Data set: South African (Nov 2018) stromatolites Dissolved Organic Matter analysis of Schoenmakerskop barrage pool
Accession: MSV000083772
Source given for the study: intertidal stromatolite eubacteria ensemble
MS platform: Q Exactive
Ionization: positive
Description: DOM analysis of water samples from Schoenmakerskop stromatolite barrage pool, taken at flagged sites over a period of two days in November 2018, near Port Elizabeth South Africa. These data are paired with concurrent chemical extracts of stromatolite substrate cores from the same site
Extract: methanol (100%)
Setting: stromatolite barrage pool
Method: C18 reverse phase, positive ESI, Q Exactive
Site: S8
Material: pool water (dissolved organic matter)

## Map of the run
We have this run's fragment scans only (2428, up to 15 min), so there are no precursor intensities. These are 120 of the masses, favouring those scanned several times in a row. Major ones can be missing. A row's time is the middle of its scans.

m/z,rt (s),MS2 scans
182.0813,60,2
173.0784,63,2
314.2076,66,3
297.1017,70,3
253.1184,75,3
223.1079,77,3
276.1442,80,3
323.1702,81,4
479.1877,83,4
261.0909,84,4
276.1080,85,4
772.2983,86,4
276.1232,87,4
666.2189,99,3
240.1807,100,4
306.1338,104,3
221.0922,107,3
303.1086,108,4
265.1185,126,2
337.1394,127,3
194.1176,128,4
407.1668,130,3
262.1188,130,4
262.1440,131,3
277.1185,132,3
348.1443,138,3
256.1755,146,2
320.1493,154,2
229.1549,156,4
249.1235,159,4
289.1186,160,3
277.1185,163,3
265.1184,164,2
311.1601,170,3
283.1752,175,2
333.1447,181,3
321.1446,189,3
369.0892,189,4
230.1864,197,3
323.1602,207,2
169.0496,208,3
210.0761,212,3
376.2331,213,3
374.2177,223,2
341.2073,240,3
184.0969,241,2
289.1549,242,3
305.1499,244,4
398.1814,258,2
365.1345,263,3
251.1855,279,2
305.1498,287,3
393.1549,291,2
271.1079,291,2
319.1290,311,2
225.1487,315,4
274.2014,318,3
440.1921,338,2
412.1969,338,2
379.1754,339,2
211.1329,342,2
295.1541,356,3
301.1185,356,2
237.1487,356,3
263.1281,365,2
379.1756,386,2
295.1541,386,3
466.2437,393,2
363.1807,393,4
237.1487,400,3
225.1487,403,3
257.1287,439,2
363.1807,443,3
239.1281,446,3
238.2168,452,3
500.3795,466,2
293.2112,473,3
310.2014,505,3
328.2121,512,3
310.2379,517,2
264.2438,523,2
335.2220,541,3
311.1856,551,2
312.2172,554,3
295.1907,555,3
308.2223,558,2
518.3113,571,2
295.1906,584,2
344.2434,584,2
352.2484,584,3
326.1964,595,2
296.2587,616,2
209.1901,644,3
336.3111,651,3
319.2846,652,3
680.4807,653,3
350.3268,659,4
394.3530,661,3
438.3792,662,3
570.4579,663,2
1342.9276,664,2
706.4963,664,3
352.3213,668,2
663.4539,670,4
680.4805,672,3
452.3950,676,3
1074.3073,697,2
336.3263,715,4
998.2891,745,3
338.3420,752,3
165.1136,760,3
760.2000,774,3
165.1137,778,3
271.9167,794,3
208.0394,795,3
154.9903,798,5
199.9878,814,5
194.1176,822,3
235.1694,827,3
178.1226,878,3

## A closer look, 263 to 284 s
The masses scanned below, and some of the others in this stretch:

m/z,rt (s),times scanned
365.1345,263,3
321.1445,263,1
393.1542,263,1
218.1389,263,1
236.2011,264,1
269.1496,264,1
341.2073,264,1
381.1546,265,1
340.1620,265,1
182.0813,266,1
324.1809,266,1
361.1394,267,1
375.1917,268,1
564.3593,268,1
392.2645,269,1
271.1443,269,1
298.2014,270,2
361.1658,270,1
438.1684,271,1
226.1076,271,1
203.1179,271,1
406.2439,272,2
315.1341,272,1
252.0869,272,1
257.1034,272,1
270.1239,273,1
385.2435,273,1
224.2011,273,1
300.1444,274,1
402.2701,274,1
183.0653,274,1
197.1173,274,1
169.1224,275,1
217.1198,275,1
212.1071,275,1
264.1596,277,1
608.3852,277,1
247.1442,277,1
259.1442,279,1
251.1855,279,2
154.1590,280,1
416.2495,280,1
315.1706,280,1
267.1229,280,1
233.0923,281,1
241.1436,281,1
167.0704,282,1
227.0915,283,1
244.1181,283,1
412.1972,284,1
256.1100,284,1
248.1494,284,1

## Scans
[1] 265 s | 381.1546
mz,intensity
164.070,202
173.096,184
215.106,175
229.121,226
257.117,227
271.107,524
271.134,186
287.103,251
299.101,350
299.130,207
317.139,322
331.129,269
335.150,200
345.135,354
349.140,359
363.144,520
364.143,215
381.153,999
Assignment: The ion is C19H25O8+. Confidence 0.92.
Annotated peaks: 381.153 C19H25O8+ precursor | 363.144 C19H23O7+ (loss of H2O) | 317.139 C18H21O5+ (loss of CH2O2 + H2O) | 257.117 C16H17O3+ (loss of C3H8O5) | 215.106 C14H15O2+ (loss of C5H10O6) | 173.096 C12H13O+

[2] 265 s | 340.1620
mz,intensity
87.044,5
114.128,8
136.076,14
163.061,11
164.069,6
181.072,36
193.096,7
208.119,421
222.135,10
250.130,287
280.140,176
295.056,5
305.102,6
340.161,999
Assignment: Losses from the precursor: C2H4O2 to 280.140, C5H8O4 to 208.119.

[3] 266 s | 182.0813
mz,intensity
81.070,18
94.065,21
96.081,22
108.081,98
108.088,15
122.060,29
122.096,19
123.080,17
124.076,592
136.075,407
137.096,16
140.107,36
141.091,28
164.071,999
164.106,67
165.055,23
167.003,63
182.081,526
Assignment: The ion is C9H12NO3+. Confidence 1.00.
Annotated peaks: 182.081 C9H12NO3+ precursor | 164.071 C9H10NO2+ (loss of H2O) | 136.075 C8H10NO+ (loss of CH2O2) | 124.076 C7H10NO+ (loss of C2H2O2) | 108.081 C7H10N+ (loss of C2H2O3)

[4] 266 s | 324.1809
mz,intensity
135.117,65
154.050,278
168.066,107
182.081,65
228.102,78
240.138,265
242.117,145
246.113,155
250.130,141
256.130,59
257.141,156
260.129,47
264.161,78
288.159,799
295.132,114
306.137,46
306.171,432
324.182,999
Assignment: Ion C17H26NO5+, likely [M+H]+ of C17H25NO5; structure open. Confidence 0.97.
Annotated peaks: 324.182 C17H26NO5+ precursor | 288.159 C17H22NO3+ (loss of 2 H2O) | 257.141 C16H19NO2+• | 246.113 C14H16NO3+ | 242.117 C15H16NO2+ | 240.138 C16H18NO+ | 228.102 C14H14NO2+ | 182.081 C9H12NO3+ (loss of C8H14O2) | 168.066 C8H10NO3+ (loss of C9H16O2) | 154.050 C7H8NO3+ (loss of C10H18O2) | 135.117 C10H15+ (loss of C7H11NO5)

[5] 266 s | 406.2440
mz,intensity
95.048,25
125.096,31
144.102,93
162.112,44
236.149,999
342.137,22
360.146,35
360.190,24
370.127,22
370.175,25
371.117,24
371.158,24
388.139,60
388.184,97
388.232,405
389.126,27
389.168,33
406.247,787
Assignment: Losses from the precursor: H2O to 388.232. Ranked ion formulas (unconfirmed): C19H36NO8+, score 0.92. The first would be C19H35NO8 as [M+H]+. If C19H36NO8+: assigned product ions: 388.232 C19H34NO7+, 236.149 C10H22NO5+, 162.112 C7H16NO3+, 144.102 C7H14NO2+.

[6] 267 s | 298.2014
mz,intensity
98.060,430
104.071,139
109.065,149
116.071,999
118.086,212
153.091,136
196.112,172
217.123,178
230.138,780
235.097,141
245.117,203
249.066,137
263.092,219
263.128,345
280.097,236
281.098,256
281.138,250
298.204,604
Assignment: Ion C16H28NO4+, likely [M+H]+ of C16H27NO4; structure open. Confidence 0.76.
Annotated peaks: 298.204 C16H28NO4+ precursor | 230.138 C11H20NO4+ (loss of C5H8) | 217.123 C14H17O2+ | 196.112 C14H14N+ | 153.091 C9H13O2+ (loss of C7H15NO2) | 118.086 C5H12NO2+ (loss of C11H16O2) | 116.071 C5H10NO2+ (loss of C11H18O2) | 109.065 C7H9O+ (loss of C9H19NO3) | 104.071 C4H10NO2+ (loss of C12H18O2) | 98.060 C5H8NO+

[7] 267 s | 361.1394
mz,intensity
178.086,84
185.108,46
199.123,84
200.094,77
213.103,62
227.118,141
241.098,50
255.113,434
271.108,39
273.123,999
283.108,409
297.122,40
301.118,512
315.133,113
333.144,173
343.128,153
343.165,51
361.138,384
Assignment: Ion C18H21N2O6+, likely [M+H]+ of C18H20N2O6; structure open. Confidence 0.96.
Ranked candidates for C18H20N2O6 [M+H]+: CC1=C(CCC(=O)O)C(=Cc2[nH]c(C=O)c(C)c2CCC(=O)O)NC1=O (in silico) (9%) | Cc1c(-c2[nH]c(C=O)c(CCC(=O)O)c2C)[nH]c(C=O)c1CCC(=O)O (in silico) (3%) | Cc1c(C=O)[nH]c(-c2[nH]c(C=O)c(C)c2CCC(=O)O)c1CCC(=O)O (in silico) (3%) | something else (85%)
Annotated peaks: 361.138 C18H21N2O6+ precursor | 343.128 C18H19N2O5+ (loss of H2O) | 333.144 C17H21N2O5+ (loss of CO) | 301.118 C16H17N2O4+ (loss of C2H4O2) | 283.108 C16H15N2O3+ (loss of C2H6O3) | 273.123 C15H17N2O3+ (loss of C3H4O3) | 255.113 C15H15N2O2+ (loss of C3H6O4) | 227.118 C14H15N2O+ (loss of C4H6O5) | 213.103 C13H13N2O+ (loss of C5H8O5) | 199.123 C13H15N2+ (loss of C5H6O6) | 185.108 C12H13N2+ (loss of C6H8O6) | 178.086 C10H12NO2+ (loss of C8H9NO4)

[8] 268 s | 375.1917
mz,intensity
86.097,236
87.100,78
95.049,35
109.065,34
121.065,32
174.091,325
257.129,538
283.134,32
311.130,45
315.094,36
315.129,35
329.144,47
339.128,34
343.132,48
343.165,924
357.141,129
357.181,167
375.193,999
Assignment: Ion C20H27N2O5+, likely [M+H]+ of C20H26N2O5; structure open. Confidence 0.83.
Annotated peaks: 375.193 C20H27N2O5+ precursor | 357.181 C20H25N2O4+ (loss of H2O) | 343.165 C19H23N2O4+ (loss of CH4O) | 257.129 C15H17N2O2+ (loss of C5H10O3) | 174.091 C11H12NO+ | 86.097 C5H12N+

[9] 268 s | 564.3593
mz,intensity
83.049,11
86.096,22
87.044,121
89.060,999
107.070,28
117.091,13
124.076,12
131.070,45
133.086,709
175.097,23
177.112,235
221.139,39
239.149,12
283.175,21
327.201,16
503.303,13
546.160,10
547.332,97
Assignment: [M+NH4]+, C24H50O13, OCCOCCOCCOCCOCCOCCOCCOCCOCCOCCOCCOCCO, dodecaethylene glycol [level 2].
Annotated peaks: 547.332 C24H51O13+ (loss of NH3) | 221.139 C10H21O5+ from *CCOCCOCCOCCOCCO | 177.112 C8H17O4+ from *CCOCCOCCOCCO | 175.097 C8H15O4+ | 131.070 C6H11O3+ | 117.091 C6H13O2+ | 89.060 C4H9O2+ from *CCOCCO | 87.044 C4H7O2+

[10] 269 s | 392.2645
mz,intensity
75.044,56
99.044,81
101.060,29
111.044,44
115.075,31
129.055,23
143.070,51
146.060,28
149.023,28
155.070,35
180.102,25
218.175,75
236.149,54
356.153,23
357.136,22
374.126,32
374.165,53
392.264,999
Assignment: Best ion formula, uncertain: C19H38NO7+. The call may need more than this one scan. Confidence 0.63.
Annotated peaks: 392.264 C19H38NO7+ precursor | 236.149 C10H22NO5+ (loss of C9H16O2) | 218.175 C11H24NO3+ (loss of C8H14O4) | 180.102 C10H14NO2+ | 155.070 C8H11O3+ | 149.023 C8H5O3+ | 143.070 C7H11O3+ | 129.055 C6H9O3+ | 115.075 C6H11O2+ | 111.044 C6H7O2+ | 101.060 C5H9O2+ | 99.044 C5H7O2+ | 75.044 C3H7O2+

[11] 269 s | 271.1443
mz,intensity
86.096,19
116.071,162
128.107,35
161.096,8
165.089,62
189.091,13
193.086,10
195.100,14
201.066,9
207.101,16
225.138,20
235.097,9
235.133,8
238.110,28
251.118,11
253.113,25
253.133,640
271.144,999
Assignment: The ion is C16H19N2O2+. Confidence 1.00.
Annotated peaks: 271.144 C16H19N2O2+ precursor | 253.133 C16H17N2O+ (loss of H2O) | 128.107 C7H14NO+ (loss of C9H5NO) | 116.071 C5H10NO2+ (loss of C11H9N)

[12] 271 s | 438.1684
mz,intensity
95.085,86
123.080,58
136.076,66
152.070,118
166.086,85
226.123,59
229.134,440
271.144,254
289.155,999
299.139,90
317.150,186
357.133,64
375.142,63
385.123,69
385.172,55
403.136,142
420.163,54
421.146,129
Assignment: Low-mass fragments fit 152.070 C8H10NO2+, 136.076 C8H10NO+, 123.080 C8H11O+, 95.085 C7H11+.

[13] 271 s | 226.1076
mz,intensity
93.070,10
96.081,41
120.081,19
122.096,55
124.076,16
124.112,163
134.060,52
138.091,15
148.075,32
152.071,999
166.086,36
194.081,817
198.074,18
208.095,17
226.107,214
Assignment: Ion C11H16NO4+, likely [M+H]+ of C11H15NO4; structure open. Confidence 0.91.
Annotated peaks: 226.107 C11H16NO4+ precursor | 194.081 C10H12NO3+ (loss of CH4O) | 152.071 C8H10NO2+ (loss of C3H6O2) | 134.060 C8H8NO+ (loss of C3H8O3) | 124.112 C8H14N+ (loss of C3H2O4) | 122.096 C8H12N+ (loss of C3H4O4) | 96.081 C6H10N+ (loss of C5H6O4)

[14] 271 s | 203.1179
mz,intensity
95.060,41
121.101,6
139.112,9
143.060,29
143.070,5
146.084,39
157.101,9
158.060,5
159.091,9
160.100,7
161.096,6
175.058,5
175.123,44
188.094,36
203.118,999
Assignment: Best ion formula, uncertain: C12H15N2O+. Confidence 0.79.
Annotated peaks: 203.118 C12H15N2O+ precursor | 188.094 C11H12N2O+• | 175.123 C11H15N2+ (loss of CO) | 161.096 C11H13O+ (loss of CH2N2) | 160.100 C10H12N2+• | 159.091 C10H11N2+ (loss of C2H4O) | 158.060 C10H8NO+ (loss of C2H7N) | 146.084 C9H10N2+• | 143.060 C9H7N2+ (loss of C3H8O) | 95.060 C5H7N2+ (loss of C7H8O)

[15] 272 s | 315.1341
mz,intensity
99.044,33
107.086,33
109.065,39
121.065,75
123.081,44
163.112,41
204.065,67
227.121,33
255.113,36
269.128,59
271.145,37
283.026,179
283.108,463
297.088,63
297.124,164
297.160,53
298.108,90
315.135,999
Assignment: Ion C17H19N2O4+, likely [M+H]+ of C17H18N2O4; structure open. Confidence 0.85.
Ranked candidates for C17H18N2O4 [M+H]+: DMCM, CCc1c(C(=O)OC)ncc2[nH]c3cc(OC)c(OC)cc3c12 (44%) | C=CC1=C(C)C(=O)NC1=Cc1[nH]c(C=O)c(CCC(=O)O)c1C (4%) | something else (52%)
Annotated peaks: 315.135 C17H19N2O4+ precursor | 298.108 C17H16NO4+ (loss of NH3) | 297.124 C17H17N2O3+ (loss of H2O) | 283.108 C16H15N2O3+ (loss of CH4O) | 271.145 C16H19N2O2+ (loss of CO2) | 269.128 C16H17N2O2+ (loss of CH2O2) | 255.113 C15H15N2O2+ (loss of C2H4O2) | 204.065 C11H10NO3+ (loss of C6H9NO) | 163.112 C11H15O+ (loss of C6H4N2O3) | 123.081 C8H11O+ (loss of C9H8N2O3) | 121.065 C8H9O+ (loss of C9H10N2O3) | 109.065 C7H9O+ | 107.086 C8H11+ | 99.044 C5H7O2+

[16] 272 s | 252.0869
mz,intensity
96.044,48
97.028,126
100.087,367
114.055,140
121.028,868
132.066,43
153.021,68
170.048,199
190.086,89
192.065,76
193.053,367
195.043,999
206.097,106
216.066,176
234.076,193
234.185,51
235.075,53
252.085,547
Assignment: Ion C12H14NO5+, likely [M+H]+ of C12H13NO5; structure open.

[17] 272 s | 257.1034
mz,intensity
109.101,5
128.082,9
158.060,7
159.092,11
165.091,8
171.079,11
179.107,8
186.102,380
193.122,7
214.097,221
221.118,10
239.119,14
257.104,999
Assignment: Likely Lumiflavin, Cc1cc2nc3c(O)nc(=O)nc-3n(C)c2cc1C (C13H12N4O2, [M+H]+). Confidence 0.82. Likely class: Pteridines and derivatives.
Ranked candidates for C13H12N4O2 [M+H]+: Lumiflavin, Cc1cc2nc3c(O)nc(=O)nc-3n(C)c2cc1C (82%) | something else (18%)
Annotated peaks: 257.104 C13H13N4O2+ precursor | 214.097 C12H12N3O+ (loss of HNCO) | 186.102 C11H12N3+ (loss of C2HNO2)

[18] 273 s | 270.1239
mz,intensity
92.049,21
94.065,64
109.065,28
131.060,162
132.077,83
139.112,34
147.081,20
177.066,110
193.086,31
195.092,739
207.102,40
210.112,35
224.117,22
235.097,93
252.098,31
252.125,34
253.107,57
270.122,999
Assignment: Tentatively 2-(dianilinomethylideneamino)acetic acid, O=C(O)CN=C(Nc1ccccc1)Nc1ccccc1 (C15H15N3O2, [M+H]+). Confidence 0.55.
Ranked candidates for C15H15N3O2 [M+H]+: 2-(dianilinomethylideneamino)acetic acid, O=C(O)CN=C(Nc1ccccc1)Nc1ccccc1 (55%) | something else (45%)
Annotated peaks: 270.122 C15H16N3O2+ precursor | 195.092 C13H11N2+ (loss of C2H5NO2) | 177.066 C9H9N2O2+ (loss of C6H7N) | 132.077 C4H10N3O2+ (loss of C11H6) | 131.060 C8H7N2+ (loss of C7H9NO2) | 94.065 C6H8N+ (loss of C9H8N2O2)

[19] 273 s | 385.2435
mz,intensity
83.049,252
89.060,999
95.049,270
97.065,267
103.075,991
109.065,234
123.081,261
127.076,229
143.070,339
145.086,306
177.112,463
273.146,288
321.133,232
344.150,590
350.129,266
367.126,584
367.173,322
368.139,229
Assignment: Best ion formula, uncertain: C17H37O9+. Confidence 0.58.
Ranked candidates for C17H36O9 [M+H]+: COCCOCCOCCOCCOCCOCCOCCOCCO (38%) | something else (62%)
Annotated peaks: 177.112 C8H17O4+ | 145.086 C7H13O3+ | 143.070 C7H11O3+ | 127.076 C7H11O2+ | 123.081 C8H11O+ | 109.065 C7H9O+ | 103.075 C5H11O2+ | 97.065 C6H9O+ | 95.049 C6H7O+ | 89.060 C4H9O2+ | 83.049 C5H7O+

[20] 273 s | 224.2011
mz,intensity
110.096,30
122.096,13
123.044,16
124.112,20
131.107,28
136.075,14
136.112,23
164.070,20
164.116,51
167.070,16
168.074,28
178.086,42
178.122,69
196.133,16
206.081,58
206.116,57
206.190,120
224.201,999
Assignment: Ion C14H26NO+, likely [M+H]+ of C14H25NO; structure open.

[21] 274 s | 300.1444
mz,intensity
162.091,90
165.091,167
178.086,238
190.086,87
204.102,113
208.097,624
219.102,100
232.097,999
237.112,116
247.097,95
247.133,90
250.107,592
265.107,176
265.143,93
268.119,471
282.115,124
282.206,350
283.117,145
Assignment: The ion is C14H22NO6+. Confidence 0.99.
Annotated peaks: 283.117 C14H19O6+ (loss of NH3) | 268.119 C13H18NO5+ (loss of CH4O) | 265.107 C14H17O5+ (loss of H2O + NH3) | 250.107 C13H16NO4+ | 247.097 C14H15O4+ (loss of 2 H2O + NH3) | 237.112 C13H17O4+ (loss of CH5NO2) | 232.097 C13H14NO3+ | 219.102 C13H15O3+ | 208.097 C11H14NO3+ (loss of C3H8O3) | 204.102 C12H14NO2+ | 190.086 C11H12NO2+ | 178.086 C10H12NO2+ (loss of C4H10O4) | 165.091 C10H13O2+ (loss of C4H9NO4) | 162.091 C10H12NO+ (loss of C4H10O5)

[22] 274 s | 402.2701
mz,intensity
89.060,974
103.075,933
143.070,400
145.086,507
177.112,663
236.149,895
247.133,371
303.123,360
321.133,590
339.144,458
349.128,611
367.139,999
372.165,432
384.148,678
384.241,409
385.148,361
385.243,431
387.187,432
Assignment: The ion is C17H40NO9+. This scan alone may not settle the call.

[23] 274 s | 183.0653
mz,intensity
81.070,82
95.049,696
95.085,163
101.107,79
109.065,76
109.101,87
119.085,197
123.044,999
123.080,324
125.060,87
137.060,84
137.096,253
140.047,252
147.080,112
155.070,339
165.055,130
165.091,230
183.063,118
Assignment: [M+H]+ of C9H10O4; a weak lead is Syringaldehyde, COc1cc(C=O)cc(OC)c1O or something close to it. Confidence 0.53. Likely class: Phenols.
Ranked candidates for C9H10O4 [M+H]+: Syringaldehyde, COc1cc(C=O)cc(OC)c1O (19%) | something else (81%)
Annotated peaks: 165.055 C9H9O3+ (loss of H2O) | 155.070 C8H11O3+ (loss of CO) | 140.047 C7H8O3+• | 137.060 C8H9O2+ (loss of CH2O2) | 125.060 C7H9O2+ (loss of C2H2O2) | 123.044 C7H7O2+ (loss of C2H4O2) | 109.065 C7H9O+ (loss of C2H2O3) | 95.085 C7H11+ (loss of C2O4) | 95.049 C6H7O+ (loss of C3H4O3) | 81.070 C6H9+ (loss of C3H2O4)

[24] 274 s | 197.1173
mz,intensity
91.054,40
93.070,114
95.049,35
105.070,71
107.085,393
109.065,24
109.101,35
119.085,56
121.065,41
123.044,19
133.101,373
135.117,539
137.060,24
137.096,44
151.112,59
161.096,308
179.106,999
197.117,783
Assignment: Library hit: Loliolide; C11H16O3; [M+H]+; CC1(C)CC(O)CC2(C)OC(=O)C=C12. Belongs to Benzofurans.
Annotated peaks: 197.117 C11H17O3+ precursor | 179.106 C11H15O2+ (loss of H2O) | 161.096 C11H13O+ (loss of 2 H2O) | 151.112 C10H15O+ (loss of CH2O2) | 137.096 C9H13O+ (loss of C2H4O2) | 137.060 C8H9O2+ (loss of C3H8O) | 135.117 C10H15+ (loss of CH2O3) | 123.044 C7H7O2+ (loss of C4H10O) | 121.065 C8H9O+ (loss of C3H8O2) | 119.085 C9H11+ (loss of C2H6O3) | 109.101 C8H13+ (loss of C3H4O3) | 109.065 C7H9O+ (loss of C4H8O2) | 107.085 C8H11+ (loss of C3H6O3) | 105.070 C8H9+ (loss of C3H8O3) | 95.049 C6H7O+ (loss of C5H10O2) | 93.070 C7H9+ (loss of C4H8O3) | 91.054 C7H7+ (loss of C4H10O3)

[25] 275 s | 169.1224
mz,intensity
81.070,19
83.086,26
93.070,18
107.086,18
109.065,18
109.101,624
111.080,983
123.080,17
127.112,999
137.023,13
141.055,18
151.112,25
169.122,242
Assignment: The ion is C10H17O2+. Confidence 1.00.
Annotated peaks: 169.122 C10H17O2+ precursor | 127.112 C8H15O+ (loss of C2H2O) | 111.080 C7H11O+ (loss of C3H6O) | 109.101 C8H13+ (loss of C2H4O2)

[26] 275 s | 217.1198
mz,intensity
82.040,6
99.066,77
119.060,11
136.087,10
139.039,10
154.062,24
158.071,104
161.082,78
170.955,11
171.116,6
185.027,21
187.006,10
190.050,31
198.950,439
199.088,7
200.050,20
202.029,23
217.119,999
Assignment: Best ion formula, uncertain: C12H18NaO2+. Another ion of the same compound would help confirm this.

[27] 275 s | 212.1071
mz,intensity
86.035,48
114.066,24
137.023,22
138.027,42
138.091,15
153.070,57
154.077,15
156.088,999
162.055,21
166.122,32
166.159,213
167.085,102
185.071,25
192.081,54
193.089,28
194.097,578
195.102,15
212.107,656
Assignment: Ion C14H14NO+, likely [M+H]+ of C14H13NO; structure open.

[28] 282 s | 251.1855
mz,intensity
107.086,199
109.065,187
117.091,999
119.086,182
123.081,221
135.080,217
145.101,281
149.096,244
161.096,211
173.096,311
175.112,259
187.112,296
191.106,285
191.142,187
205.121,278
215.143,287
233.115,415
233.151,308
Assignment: Low-mass fragments fit 117.091 C6H13O2+.

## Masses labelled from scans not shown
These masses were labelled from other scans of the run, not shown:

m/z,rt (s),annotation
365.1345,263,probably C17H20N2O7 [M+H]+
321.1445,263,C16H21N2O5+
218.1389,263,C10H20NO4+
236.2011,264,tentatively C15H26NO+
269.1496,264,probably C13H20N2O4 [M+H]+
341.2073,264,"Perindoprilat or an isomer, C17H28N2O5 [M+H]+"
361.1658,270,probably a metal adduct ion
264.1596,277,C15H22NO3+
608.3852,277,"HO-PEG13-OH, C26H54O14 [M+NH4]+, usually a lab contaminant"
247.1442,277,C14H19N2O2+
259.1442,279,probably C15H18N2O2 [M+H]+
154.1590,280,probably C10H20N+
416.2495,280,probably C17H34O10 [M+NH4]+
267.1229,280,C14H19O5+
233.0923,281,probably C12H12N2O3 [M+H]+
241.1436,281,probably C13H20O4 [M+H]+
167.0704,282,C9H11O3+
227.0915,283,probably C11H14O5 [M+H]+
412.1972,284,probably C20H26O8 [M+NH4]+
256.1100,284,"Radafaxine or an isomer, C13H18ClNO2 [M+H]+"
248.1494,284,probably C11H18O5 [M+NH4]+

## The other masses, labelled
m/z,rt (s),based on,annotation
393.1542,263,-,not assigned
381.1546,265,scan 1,C19H25O8+
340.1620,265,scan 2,not assigned
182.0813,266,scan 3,C9H12NO3+
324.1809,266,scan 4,probably C17H25NO5 [M+H]+
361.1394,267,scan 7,probably C18H20N2O6 [M+H]+
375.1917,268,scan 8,probably C20H26N2O5 [M+H]+
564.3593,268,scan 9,"putatively dodecaethylene glycol, C24H50O13 [M+NH4]+, usually a lab contaminant"
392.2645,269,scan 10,tentatively C19H38NO7+
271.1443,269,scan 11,C16H19N2O2+
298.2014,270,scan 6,probably C16H27NO4 [M+H]+
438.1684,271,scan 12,not assigned
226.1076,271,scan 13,probably C11H15NO4 [M+H]+
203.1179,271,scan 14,tentatively C12H15N2O+
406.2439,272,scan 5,not assigned
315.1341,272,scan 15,probably C17H18N2O4 [M+H]+
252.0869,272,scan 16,probably C12H13NO5 [M+H]+
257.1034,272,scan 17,"likely Lumiflavin, C13H12N4O2 [M+H]+"
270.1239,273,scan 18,"tentatively 2-(dianilinomethylideneamino)acetic acid, C15H15N3O2 [M+H]+"
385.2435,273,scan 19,tentatively C17H37O9+
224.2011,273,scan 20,probably C14H25NO [M+H]+
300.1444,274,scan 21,C14H22NO6+
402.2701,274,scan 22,probably C17H40NO9+
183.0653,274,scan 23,"tentatively Syringaldehyde or an isomer, C9H10O4 [M+H]+"
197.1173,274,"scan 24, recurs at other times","putatively Loliolide, C11H16O3 [M+H]+ (perhaps background, or a peak's tail)"
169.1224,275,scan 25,C10H17O2+
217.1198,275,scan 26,tentatively C12H18NaO2+
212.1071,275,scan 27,probably C14H13NO [M+H]+
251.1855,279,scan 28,not assigned
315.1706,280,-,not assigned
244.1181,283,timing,probably [M+NH4]+ of the molecule that gives 227.0915 (C11H14O5)

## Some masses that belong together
- At 283 s, 2 masses probably come from one molecule, C11H14O5: 227.0915 [M+H]+ and 244.1181 [M+NH4]+.